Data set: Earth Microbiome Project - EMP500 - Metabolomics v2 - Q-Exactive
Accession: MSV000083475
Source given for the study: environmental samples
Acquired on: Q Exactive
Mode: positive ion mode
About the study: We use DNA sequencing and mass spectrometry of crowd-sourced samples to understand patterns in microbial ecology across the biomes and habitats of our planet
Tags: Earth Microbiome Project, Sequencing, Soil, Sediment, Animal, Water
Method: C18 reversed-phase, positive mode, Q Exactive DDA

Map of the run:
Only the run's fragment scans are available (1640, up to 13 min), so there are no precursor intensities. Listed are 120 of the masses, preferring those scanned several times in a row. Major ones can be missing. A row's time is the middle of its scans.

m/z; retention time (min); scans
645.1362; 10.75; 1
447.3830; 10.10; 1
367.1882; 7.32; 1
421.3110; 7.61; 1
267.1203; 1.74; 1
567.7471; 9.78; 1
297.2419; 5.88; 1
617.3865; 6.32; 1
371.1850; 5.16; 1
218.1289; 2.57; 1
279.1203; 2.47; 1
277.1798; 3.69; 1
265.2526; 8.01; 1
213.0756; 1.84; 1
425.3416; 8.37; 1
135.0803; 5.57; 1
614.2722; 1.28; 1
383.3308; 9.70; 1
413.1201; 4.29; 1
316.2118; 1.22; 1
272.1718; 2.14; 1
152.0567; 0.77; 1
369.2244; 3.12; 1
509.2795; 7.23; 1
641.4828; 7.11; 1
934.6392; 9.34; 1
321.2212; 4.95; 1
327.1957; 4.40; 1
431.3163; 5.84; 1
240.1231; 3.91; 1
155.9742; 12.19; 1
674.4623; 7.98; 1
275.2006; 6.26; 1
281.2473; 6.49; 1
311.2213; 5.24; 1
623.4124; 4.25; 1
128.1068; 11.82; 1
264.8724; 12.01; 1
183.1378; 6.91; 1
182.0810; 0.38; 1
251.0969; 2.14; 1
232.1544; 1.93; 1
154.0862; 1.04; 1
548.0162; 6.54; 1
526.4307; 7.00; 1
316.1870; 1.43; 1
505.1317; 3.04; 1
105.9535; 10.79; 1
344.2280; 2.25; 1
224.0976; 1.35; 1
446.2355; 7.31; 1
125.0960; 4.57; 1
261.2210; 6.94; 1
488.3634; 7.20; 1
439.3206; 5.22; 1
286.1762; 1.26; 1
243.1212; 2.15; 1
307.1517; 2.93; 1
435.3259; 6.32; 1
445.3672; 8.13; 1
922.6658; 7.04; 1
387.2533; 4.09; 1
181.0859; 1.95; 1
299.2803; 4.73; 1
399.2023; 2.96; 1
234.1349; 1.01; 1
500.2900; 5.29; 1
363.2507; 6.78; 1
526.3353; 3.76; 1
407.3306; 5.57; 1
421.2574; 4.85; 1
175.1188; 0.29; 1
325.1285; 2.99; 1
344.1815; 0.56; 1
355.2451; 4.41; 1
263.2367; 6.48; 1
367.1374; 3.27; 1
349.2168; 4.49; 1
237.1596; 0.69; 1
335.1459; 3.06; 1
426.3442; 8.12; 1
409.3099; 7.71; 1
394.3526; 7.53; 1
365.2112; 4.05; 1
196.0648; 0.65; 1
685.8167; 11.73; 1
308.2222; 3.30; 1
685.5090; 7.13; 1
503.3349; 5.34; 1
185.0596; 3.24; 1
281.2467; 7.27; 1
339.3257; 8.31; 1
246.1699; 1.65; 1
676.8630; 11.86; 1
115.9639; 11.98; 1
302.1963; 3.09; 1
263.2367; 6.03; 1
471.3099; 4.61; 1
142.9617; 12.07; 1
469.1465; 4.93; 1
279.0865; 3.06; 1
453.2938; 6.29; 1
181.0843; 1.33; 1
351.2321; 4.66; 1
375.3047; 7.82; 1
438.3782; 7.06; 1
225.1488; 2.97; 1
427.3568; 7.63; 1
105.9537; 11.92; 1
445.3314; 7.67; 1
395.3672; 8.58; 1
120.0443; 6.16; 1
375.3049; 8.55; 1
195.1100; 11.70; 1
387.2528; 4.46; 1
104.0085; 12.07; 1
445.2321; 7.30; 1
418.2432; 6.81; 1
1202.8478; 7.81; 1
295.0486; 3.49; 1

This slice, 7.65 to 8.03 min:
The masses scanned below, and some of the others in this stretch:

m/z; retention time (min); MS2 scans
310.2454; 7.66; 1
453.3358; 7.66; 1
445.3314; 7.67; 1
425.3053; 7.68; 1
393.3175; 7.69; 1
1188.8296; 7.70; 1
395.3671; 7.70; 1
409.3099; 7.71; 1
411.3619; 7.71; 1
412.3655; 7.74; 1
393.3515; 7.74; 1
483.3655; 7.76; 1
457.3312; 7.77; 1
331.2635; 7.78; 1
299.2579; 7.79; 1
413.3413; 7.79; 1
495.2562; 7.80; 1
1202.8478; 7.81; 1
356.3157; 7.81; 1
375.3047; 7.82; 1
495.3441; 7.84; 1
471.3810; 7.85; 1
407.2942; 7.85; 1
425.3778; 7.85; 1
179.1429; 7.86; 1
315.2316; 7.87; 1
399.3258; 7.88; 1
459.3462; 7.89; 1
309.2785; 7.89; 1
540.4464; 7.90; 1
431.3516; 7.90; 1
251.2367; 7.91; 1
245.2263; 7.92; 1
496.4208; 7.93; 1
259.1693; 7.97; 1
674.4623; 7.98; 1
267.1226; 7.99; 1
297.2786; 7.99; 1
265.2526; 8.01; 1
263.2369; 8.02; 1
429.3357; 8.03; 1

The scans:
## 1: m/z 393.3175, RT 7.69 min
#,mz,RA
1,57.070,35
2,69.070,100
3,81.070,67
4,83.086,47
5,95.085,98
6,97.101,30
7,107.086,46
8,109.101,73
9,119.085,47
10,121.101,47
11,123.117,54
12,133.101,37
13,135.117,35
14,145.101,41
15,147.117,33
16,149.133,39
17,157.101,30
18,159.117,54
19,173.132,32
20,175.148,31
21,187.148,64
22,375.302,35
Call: Low-mass fragments fit 159.117 C12H15+, 157.101 C12H13+, 149.133 C11H17+, 147.117 C11H15+, 145.101 C11H13+, 135.117 C10H15+, 133.101 C10H13+, 123.117 C9H15+, 119.085 C9H11+, 109.101 C8H13+, 107.086 C8H11+, 97.101 C7H13+, 95.085 C7H11+, 83.086 C6H11+, 81.070 C6H9+, 69.070 C5H9+.

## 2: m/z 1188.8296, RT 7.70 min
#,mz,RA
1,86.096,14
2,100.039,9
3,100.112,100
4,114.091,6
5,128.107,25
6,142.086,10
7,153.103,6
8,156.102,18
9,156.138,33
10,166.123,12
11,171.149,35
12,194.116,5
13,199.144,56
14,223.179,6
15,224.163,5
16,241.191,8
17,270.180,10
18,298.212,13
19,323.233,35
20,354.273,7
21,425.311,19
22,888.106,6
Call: C61H110N11O12+; most likely C61H109N11O12 as [M+H]+. No structure assigned. Estimated probability 0.74. Class: Peptidomimetics.
Peak formulas, by exact mass: 86.096 C5H12N+; 100.039 C4H6NO2+; 100.112 C6H14N+; 114.091 C6H12NO+; 128.107 C7H14NO+; 142.086 C7H12NO2+; 153.103 C8H13N2O+; 156.102 C8H14NO2+; 156.138 C9H18NO+; 166.123 C10H16NO+; 171.149 C9H19N2O+; 199.144 C10H19N2O2+; 241.191 C13H25N2O2+; 298.212 C15H28N3O3+; 323.233 C18H31N2O3+
Ranked candidates for C61H109N11O12 [M+H]+: Cyclosporin B, CC=CCC(C)C(O)C1C(=O)NC(C)C(=O)N(C)CC(=O)N(C)C(CC(C)C)C(=O)NC(C(C)C)C(=O)N(C)C(CC(C)C)C(=O)NC(C)C(=O)NC(C)C(=O)N(C)C(CC(C)C)C(=O)N(C)C(CC(C)C)C(=O)N(C)C(C(C)C)C(=O)N1C 0.14; Cyclosporin E, CC=CCC(C)C(O)C1C(=O)NC(CC)C(=O)N(C)CC(=O)N(C)C(CC(C)C)C(=O)NC(C(C)C)C(=O)N(C)C(CC(C)C)C(=O)NC(C)C(=O)NC(C)C(=O)N(C)C(CC(C)C)C(=O)N(C)C(CC(C)C)C(=O)NC(C(C)C)C(=O)N1C 0.06; CC=CCC(C)C(O)C1C(=O)NC(CC)C(=O)N(C)CC(=O)N(C)C(CC(C)C)C(=O)NC(C(C)C)C(=O)N(C)C(CC(C)C)C(=O)NC(C)C(=O)NC(C)C(=O)N(C)C(CC(C)C)C(=O)N(C)C(C(C)C)C(=O)N(C)C(C(C)C)C(=O)N1C 0.04; other 0.76

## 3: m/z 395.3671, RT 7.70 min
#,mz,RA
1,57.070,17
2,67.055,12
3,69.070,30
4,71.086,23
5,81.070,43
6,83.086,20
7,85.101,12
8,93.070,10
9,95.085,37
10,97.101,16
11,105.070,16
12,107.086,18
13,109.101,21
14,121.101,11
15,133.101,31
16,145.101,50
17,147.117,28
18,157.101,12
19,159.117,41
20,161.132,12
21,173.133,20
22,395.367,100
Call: Composition C29H47+; not identified further. Estimated probability 0.96. Class: Steroids and steroid derivatives. A better scan would help confirm this.
Peak formulas, by exact mass: 57.070 C4H9+; 67.055 C5H7+; 69.070 C5H9+; 71.086 C5H11+; 81.070 C6H9+; 83.086 C6H11+; 85.101 C6H13+; 93.070 C7H9+; 95.085 C7H11+; 97.101 C7H13+; 105.070 C8H9+; 107.086 C8H11+; 109.101 C8H13+; 133.101 C10H13+; 145.101 C11H13+; 147.117 C11H15+; 157.101 C12H13+; 159.117 C12H15+; 161.132 C12H17+; 173.133 C13H17+; 395.367 C29H47+ precursor

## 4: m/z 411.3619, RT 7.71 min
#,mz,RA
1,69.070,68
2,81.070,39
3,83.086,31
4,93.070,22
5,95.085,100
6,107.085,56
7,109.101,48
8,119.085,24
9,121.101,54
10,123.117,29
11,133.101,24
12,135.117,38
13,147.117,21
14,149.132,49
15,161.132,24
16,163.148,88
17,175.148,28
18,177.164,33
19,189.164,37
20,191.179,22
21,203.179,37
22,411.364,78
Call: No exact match. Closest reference: Katonic acid methyl ester, COC(=O)C1(C)CCC2(C)CCC3(C)C(=CCC4C5(C)CCC(O)C(C)(C)C5CCC43C)C2C1 ([M+H-H2O]+ 453.3727), shifted by -42.0106 (-C2H2O). Ion formula C29H47O+. Treat the relationship as a lead only.
Peak formulas, by exact mass: 69.070 C5H9+; 81.070 C6H9+; 83.086 C6H11+; 93.070 C7H9+; 95.085 C7H11+; 107.085 C8H11+; 109.101 C8H13+; 119.085 C9H11+; 123.117 C9H15+; 133.101 C10H13+; 135.117 C10H15+; 147.117 C11H15+; 149.132 C11H17+; 161.132 C12H17+; 163.148 C12H19+; 175.148 C13H19+; 177.164 C13H21+; 189.164 C14H21+; 191.179 C14H23+; 203.179 C15H23+; 411.364 C29H47O+ precursor

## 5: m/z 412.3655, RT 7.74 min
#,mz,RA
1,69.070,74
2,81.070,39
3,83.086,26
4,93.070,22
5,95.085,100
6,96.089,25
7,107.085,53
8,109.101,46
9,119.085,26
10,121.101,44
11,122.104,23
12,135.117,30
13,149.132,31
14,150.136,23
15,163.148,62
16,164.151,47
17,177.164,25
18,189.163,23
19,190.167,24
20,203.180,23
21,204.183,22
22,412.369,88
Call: Composition C29H47O+; not identified further. The selected precursor is its M+1 isotope peak. Estimated probability 0.98.

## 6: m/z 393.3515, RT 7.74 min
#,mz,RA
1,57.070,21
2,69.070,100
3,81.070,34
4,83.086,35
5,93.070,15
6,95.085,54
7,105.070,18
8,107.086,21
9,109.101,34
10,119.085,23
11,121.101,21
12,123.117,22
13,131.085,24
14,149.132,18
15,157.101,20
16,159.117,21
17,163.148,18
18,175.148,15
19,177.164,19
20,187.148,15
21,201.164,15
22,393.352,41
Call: Tentative composition C29H45+. Estimated probability 0.87.
Peak formulas, by exact mass: 57.070 C4H9+; 69.070 C5H9+; 81.070 C6H9+; 83.086 C6H11+; 93.070 C7H9+; 95.085 C7H11+; 105.070 C8H9+; 107.086 C8H11+; 109.101 C8H13+; 119.085 C9H11+; 123.117 C9H15+; 131.085 C10H11+; 149.132 C11H17+; 157.101 C12H13+; 159.117 C12H15+; 163.148 C12H19+; 175.148 C13H19+; 177.164 C13H21+; 187.148 C14H19+; 201.164 C15H21+; 393.352 C29H45+ precursor

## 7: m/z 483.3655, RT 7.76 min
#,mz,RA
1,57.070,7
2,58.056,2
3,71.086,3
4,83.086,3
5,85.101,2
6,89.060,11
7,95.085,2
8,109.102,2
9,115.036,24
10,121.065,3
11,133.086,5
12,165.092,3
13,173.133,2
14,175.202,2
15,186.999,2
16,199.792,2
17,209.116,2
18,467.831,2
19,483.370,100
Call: Low-mass fragments fit 173.133 C13H17+, 133.086 C6H13O3+, 121.065 C8H9O+, 95.085 C7H11+, 89.060 C4H9O2+, 85.101 C6H13+, 83.086 C6H11+, 71.086 C5H11+, 57.070 C4H9+. Tentative formulas, best first: C26H52NaO6+, score 0.18.

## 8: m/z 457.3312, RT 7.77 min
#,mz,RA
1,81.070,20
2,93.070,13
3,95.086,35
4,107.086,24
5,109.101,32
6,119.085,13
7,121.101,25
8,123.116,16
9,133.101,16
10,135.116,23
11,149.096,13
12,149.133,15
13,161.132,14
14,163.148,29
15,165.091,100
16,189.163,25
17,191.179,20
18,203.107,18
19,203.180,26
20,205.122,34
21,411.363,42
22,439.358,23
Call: Tentative composition C29H45O4+. Estimated probability 0.84.
Peak formulas, by exact mass: 81.070 C6H9+; 93.070 C7H9+; 95.086 C7H11+; 107.086 C8H11+; 109.101 C8H13+; 119.085 C9H11+; 123.116 C9H15+; 133.101 C10H13+; 135.116 C10H15+; 149.096 C10H13O+; 149.133 C11H17+; 161.132 C12H17+; 163.148 C12H19+; 165.091 C10H13O2+; 189.163 C14H21+; 191.179 C14H23+; 203.107 C13H15O2+; 203.180 C15H23+; 205.122 C13H17O2+
Ranked candidates for C29H44O4 [M+H]+: CC(C)=CCCC1=C2C(CC3(C)C2CC(O)C2C4(C)CCC(O)C(C)C4CCC23C)OC1=O 0.08; CC(=CCCC(C)=CCCC1(C)CCc2c(C)c(O)c(C)c(C)c2O1)CCC=C(CO)CO 0.06; other 0.86

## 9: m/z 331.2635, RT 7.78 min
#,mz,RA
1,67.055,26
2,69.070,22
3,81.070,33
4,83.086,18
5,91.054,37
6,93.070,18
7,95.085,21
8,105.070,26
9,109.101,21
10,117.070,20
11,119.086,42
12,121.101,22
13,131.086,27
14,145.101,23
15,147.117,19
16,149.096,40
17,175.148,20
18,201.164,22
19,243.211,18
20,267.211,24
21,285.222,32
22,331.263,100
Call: Tentative: FA 20:5 ethyl ester (C22H34O2, [M+H]+).
Peak formulas, by exact mass: 67.055 C5H7+; 69.070 C5H9+; 81.070 C6H9+; 91.054 C7H7+; 93.070 C7H9+; 95.085 C7H11+; 105.070 C8H9+; 109.101 C8H13+; 117.070 C9H9+; 119.086 C9H11+; 131.086 C10H11+; 145.101 C11H13+; 147.117 C11H15+; 149.096 C10H13O+; 175.148 C13H19+; 201.164 C15H21+; 243.211 C18H27+; 267.211 C20H27+; 285.222 C20H29O+; 331.263 C22H35O2+ precursor

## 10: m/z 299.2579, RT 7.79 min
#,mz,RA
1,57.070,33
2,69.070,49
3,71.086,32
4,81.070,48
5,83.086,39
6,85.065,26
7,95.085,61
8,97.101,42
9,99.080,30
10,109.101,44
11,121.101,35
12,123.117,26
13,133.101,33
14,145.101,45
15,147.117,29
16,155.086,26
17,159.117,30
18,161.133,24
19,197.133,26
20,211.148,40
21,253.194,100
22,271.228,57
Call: Composition C18H35O3+; not identified further. Estimated probability 1.00.
Peak formulas, by exact mass: 57.070 C4H9+; 69.070 C5H9+; 71.086 C5H11+; 81.070 C6H9+; 83.086 C6H11+; 85.065 C5H9O+; 95.085 C7H11+; 97.101 C7H13+; 99.080 C6H11O+; 109.101 C8H13+; 123.117 C9H15+; 133.101 C10H13+; 145.101 C11H13+; 147.117 C11H15+; 159.117 C12H15+; 161.133 C12H17+
Ranked candidates for C18H34O3 [M+H]+: 10-Oxooctadecanoic acid, CCCCCCCCC(=O)CCCCCCCCC(=O)O 0.09; FA 18:1+1O, CCCCCCCCC1OC1CCCCCCCC(=O)O 0.06; other 0.85

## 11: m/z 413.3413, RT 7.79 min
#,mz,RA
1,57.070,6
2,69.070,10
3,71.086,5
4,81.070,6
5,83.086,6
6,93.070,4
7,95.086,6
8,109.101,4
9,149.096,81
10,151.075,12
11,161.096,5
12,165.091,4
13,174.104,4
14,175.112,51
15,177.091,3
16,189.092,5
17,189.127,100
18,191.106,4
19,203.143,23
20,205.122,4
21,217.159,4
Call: Composition C28H45O2+; not identified further. A better scan would help confirm this. Estimated probability 0.97.
Peak formulas, by exact mass: 57.070 C4H9+; 69.070 C5H9+; 71.086 C5H11+; 81.070 C6H9+; 83.086 C6H11+; 95.086 C7H11+; 109.101 C8H13+; 149.096 C10H13O+; 151.075 C9H11O2+; 161.096 C11H13O+; 165.091 C10H13O2+; 175.112 C12H15O+; 189.127 C13H17O+; 203.143 C14H19O+

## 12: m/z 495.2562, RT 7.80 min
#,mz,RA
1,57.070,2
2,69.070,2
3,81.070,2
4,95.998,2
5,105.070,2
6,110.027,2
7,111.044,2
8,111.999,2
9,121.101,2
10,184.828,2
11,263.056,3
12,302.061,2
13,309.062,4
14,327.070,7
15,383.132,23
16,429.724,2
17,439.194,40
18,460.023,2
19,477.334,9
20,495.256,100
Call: C24H40NaO9+; most likely C24H40O9 as [M+Na]+. No structure assigned. Another ion of the same compound would help confirm this. Estimated probability 0.77.
Peak formulas, by exact mass: 57.070 C4H9+; 69.070 C5H9+; 81.070 C6H9+; 105.070 C8H9+; 111.044 C6H7O2+; 383.132 C16H24NaO9+; 439.194 C20H32NaO9+; 495.256 C24H40NaO9+ precursor

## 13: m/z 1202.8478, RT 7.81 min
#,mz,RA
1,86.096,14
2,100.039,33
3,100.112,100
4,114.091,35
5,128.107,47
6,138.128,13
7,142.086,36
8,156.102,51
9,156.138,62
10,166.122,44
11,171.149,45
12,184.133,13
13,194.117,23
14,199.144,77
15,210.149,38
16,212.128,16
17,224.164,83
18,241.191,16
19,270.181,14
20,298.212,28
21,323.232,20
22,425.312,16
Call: Composition C62H112N11O12+; not identified further. Estimated probability 1.00. Class: Peptidomimetics.
Peak formulas, by exact mass: 86.096 C5H12N+; 100.039 C4H6NO2+; 100.112 C6H14N+; 114.091 C6H12NO+; 128.107 C7H14NO+; 138.128 C9H16N+; 142.086 C7H12NO2+; 156.102 C8H14NO2+; 156.138 C9H18NO+; 166.122 C10H16NO+; 171.149 C9H19N2O+; 184.133 C10H18NO2+; 194.117 C11H16NO2+; 199.144 C10H19N2O2+; 210.149 C12H20NO2+; 212.128 C11H18NO3+; 224.164 C13H22NO2+; 241.191 C13H25N2O2+; 270.181 C13H24N3O3+; 298.212 C15H28N3O3+; 323.232 C18H31N2O3+

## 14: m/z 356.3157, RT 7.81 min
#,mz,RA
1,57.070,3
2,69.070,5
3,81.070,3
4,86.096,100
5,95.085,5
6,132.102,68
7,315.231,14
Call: C21H41NO3, [M+H]+, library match (level 2). SMILES CCCCCCCCCCCCCCC(=O)NC(CC(C)C)C(=O)O Branching and double-bond position are not determined by this spectrum.
Peak formulas, by exact mass: 57.070 C4H9+; 69.070 C5H9+; 81.070 C6H9+; 86.096 C5H12N+; 95.085 C7H11+; 132.102 C6H14NO2+

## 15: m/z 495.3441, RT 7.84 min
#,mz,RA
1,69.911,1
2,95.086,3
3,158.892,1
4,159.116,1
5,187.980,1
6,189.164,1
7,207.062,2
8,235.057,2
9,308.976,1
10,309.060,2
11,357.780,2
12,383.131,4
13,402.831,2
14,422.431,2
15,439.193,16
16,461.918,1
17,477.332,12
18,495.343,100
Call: Composition C30H48NaO4+; not identified further. A better scan would help confirm this.

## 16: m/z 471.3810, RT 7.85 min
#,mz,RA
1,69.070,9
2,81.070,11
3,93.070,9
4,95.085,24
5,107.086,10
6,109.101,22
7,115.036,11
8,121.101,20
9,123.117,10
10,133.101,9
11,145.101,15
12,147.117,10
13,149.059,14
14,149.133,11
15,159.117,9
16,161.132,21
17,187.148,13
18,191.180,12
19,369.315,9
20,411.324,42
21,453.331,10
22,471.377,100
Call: Low-mass fragments fit 161.132 C12H17+, 159.117 C12H15+, 147.117 C11H15+, 145.101 C11H13+, 133.101 C10H13+, 123.117 C9H15+, 109.101 C8H13+, 107.086 C8H11+, 95.085 C7H11+, 93.070 C7H9+, 81.070 C6H9+, 69.070 C5H9+.

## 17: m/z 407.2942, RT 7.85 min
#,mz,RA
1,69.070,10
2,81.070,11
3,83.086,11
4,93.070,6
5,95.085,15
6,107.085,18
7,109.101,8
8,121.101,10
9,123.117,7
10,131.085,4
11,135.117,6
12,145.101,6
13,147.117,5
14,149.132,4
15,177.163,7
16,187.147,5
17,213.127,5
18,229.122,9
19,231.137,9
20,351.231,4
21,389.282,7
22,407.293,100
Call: Tentative composition C28H39O2+. Estimated probability 0.69.
Peak formulas, by exact mass: 69.070 C5H9+; 81.070 C6H9+; 83.086 C6H11+; 93.070 C7H9+; 95.085 C7H11+; 107.085 C8H11+; 109.101 C8H13+; 123.117 C9H15+; 131.085 C10H11+; 135.117 C10H15+; 145.101 C11H13+; 147.117 C11H15+; 149.132 C11H17+; 177.163 C13H21+; 187.147 C14H19+; 213.127 C15H17O+; 229.122 C15H17O2+; 231.137 C15H19O2+; 351.231 C24H31O2+; 407.293 C28H39O2+ precursor

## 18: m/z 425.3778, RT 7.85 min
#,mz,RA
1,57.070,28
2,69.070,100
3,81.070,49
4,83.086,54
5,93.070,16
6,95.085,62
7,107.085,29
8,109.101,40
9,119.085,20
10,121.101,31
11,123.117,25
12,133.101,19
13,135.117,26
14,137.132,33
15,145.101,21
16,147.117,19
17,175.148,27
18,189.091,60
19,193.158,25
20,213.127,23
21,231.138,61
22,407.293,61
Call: Composition C30H49O+; not identified further. Estimated probability 1.00.
Peak formulas, by exact mass: 57.070 C4H9+; 69.070 C5H9+; 81.070 C6H9+; 83.086 C6H11+; 93.070 C7H9+; 95.085 C7H11+; 107.085 C8H11+; 109.101 C8H13+; 119.085 C9H11+; 123.117 C9H15+; 133.101 C10H13+; 135.117 C10H15+; 137.132 C10H17+; 145.101 C11H13+; 147.117 C11H15+; 175.148 C13H19+; 193.158 C13H21O+; 213.127 C15H17O+

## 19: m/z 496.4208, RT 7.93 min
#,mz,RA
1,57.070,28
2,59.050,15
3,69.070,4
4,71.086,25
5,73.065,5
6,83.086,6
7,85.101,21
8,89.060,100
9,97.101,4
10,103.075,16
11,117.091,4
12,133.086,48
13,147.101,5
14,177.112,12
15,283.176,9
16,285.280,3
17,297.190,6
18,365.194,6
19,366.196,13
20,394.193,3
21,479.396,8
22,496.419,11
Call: [M+NH4]+ of C26H54O7; a weak lead is 3,6,9,12,15,18-Hexaoxadotriacontan-1-ol, CCCCCCCCCCCCCCOCCOCCOCCOCCOCCOCCO or something close to it. Estimated probability 0.56. Class: Organooxygen compounds.
Peak formulas, by exact mass: 57.070 C4H9+; 59.050 C3H7O+; 71.086 C5H11+; 73.065 C4H9O+; 83.086 C6H11+; 85.101 C6H13+; 97.101 C7H13+; 103.075 C5H11O2+; 117.091 C6H13O2+; 147.101 C7H15O3+; 283.176 C12H27O7+; 297.190 C13H29O7+; 496.419 C26H58NO7+ precursor

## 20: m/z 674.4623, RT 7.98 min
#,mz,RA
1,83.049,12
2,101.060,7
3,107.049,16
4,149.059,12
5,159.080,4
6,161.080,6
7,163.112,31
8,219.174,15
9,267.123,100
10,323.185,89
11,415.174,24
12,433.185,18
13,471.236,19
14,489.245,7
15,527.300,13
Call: Likely CC(C)(C)c1cc(CCC(=O)OCC(CO)(CO)COC(=O)CCc2cc(C(C)(C)C)c(O)c(C(C)(C)C)c2)cc(C(C)(C)C)c1O (C39H60O8, [M+NH4]+). Estimated probability 0.77. Class: Benzene and substituted derivatives.
Peak formulas, by exact mass: 83.049 C5H7O+; 101.060 C5H9O2+; 107.049 C7H7O+ hydroxybenzyl; 149.059 C9H9O2+; 161.080 C7H13O4+; 163.112 C11H15O+; 219.174 C15H23O+ (piece *Cc1cc(C(C)(C)C)c(O)c(C(C)(C)C)c1); 267.123 C14H19O5+; 323.185 C18H27O5+; 433.185 C23H29O8+
Ranked candidates for C39H60O8 [M+NH4]+: CC(C)(C)c1cc(CCC(=O)OCC(CO)(CO)COC(=O)CCc2cc(C(C)(C)C)c(O)c(C(C)(C)C)c2)cc(C(C)(C)C)c1O 0.77; other 0.23

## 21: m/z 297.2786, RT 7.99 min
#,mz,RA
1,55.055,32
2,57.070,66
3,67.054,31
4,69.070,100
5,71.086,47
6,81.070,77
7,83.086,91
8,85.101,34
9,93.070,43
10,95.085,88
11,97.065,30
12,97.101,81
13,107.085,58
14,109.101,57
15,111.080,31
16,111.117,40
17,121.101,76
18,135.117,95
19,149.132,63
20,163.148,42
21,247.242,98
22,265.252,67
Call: A weak lead: FA 18:1 methyl ester, C19H36O2, [M+H]+. Estimated probability 0.65.
Peak formulas, by exact mass: 55.055 C4H7+; 57.070 C4H9+; 67.054 C5H7+; 69.070 C5H9+; 71.086 C5H11+; 81.070 C6H9+; 83.086 C6H11+; 85.101 C6H13+; 93.070 C7H9+; 95.085 C7H11+; 97.065 C6H9O+; 97.101 C7H13+; 107.085 C8H11+; 109.101 C8H13+; 111.080 C7H11O+; 111.117 C8H15+; 135.117 C10H15+; 149.132 C11H17+; 163.148 C12H19+; 247.242 C18H31+; 265.252 C18H33O+

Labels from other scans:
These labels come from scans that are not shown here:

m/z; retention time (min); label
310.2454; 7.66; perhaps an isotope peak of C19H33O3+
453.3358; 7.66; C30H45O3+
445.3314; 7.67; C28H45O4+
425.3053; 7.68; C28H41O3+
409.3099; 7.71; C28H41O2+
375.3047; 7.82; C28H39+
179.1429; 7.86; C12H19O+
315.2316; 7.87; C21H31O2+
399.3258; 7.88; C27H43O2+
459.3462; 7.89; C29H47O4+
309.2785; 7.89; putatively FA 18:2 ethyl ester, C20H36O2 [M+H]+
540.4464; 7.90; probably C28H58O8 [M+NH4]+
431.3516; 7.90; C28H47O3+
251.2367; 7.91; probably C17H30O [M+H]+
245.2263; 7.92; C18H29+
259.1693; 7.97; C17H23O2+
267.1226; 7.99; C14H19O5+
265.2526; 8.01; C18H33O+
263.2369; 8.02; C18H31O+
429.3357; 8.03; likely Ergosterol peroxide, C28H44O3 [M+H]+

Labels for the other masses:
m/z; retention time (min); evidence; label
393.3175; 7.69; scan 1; no label
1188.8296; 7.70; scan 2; probably C61H109N11O12 [M+H]+
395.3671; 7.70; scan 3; probably C29H47+
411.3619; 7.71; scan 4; C29H47O+
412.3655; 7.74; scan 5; perhaps an isotope peak of C29H47O+
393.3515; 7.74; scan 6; tentatively C29H45+
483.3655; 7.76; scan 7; no label
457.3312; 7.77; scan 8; tentatively C29H45O4+
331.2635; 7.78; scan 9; tentatively FA 20:5 ethyl ester or an isomer, C22H34O2 [M+H]+
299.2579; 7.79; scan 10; C18H35O3+
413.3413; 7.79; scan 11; probably C28H45O2+
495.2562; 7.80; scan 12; probably C24H40O9 [M+Na]+
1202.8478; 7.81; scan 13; C62H112N11O12+
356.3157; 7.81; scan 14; putatively CCCCCCCCCCCCCCC(=O)NC(CC(C)C)C(=O)O or an isomer, C21H41NO3 [M+H]+
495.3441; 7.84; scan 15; probably C30H48NaO4+
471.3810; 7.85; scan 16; no label
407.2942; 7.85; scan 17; tentatively C28H39O2+
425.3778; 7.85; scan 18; C30H49O+
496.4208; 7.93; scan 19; tentatively 3,6,9,12,15,18-Hexaoxadotriacontan-1-ol or an isomer, C26H54O7 [M+NH4]+, usually a lab contaminant
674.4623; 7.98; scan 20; likely CC(C)(C)c1cc(CCC(=O)OCC(CO)(CO)COC(=O)CCc2cc(C(C)(C)C)c(O)c(C(C)(C)C)c2)cc(C(C)(C)C)c1O, C39H60O8 [M+NH4]+, usually a lab contaminant
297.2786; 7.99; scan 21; tentatively FA 18:1 methyl ester, C19H36O2 [M+H]+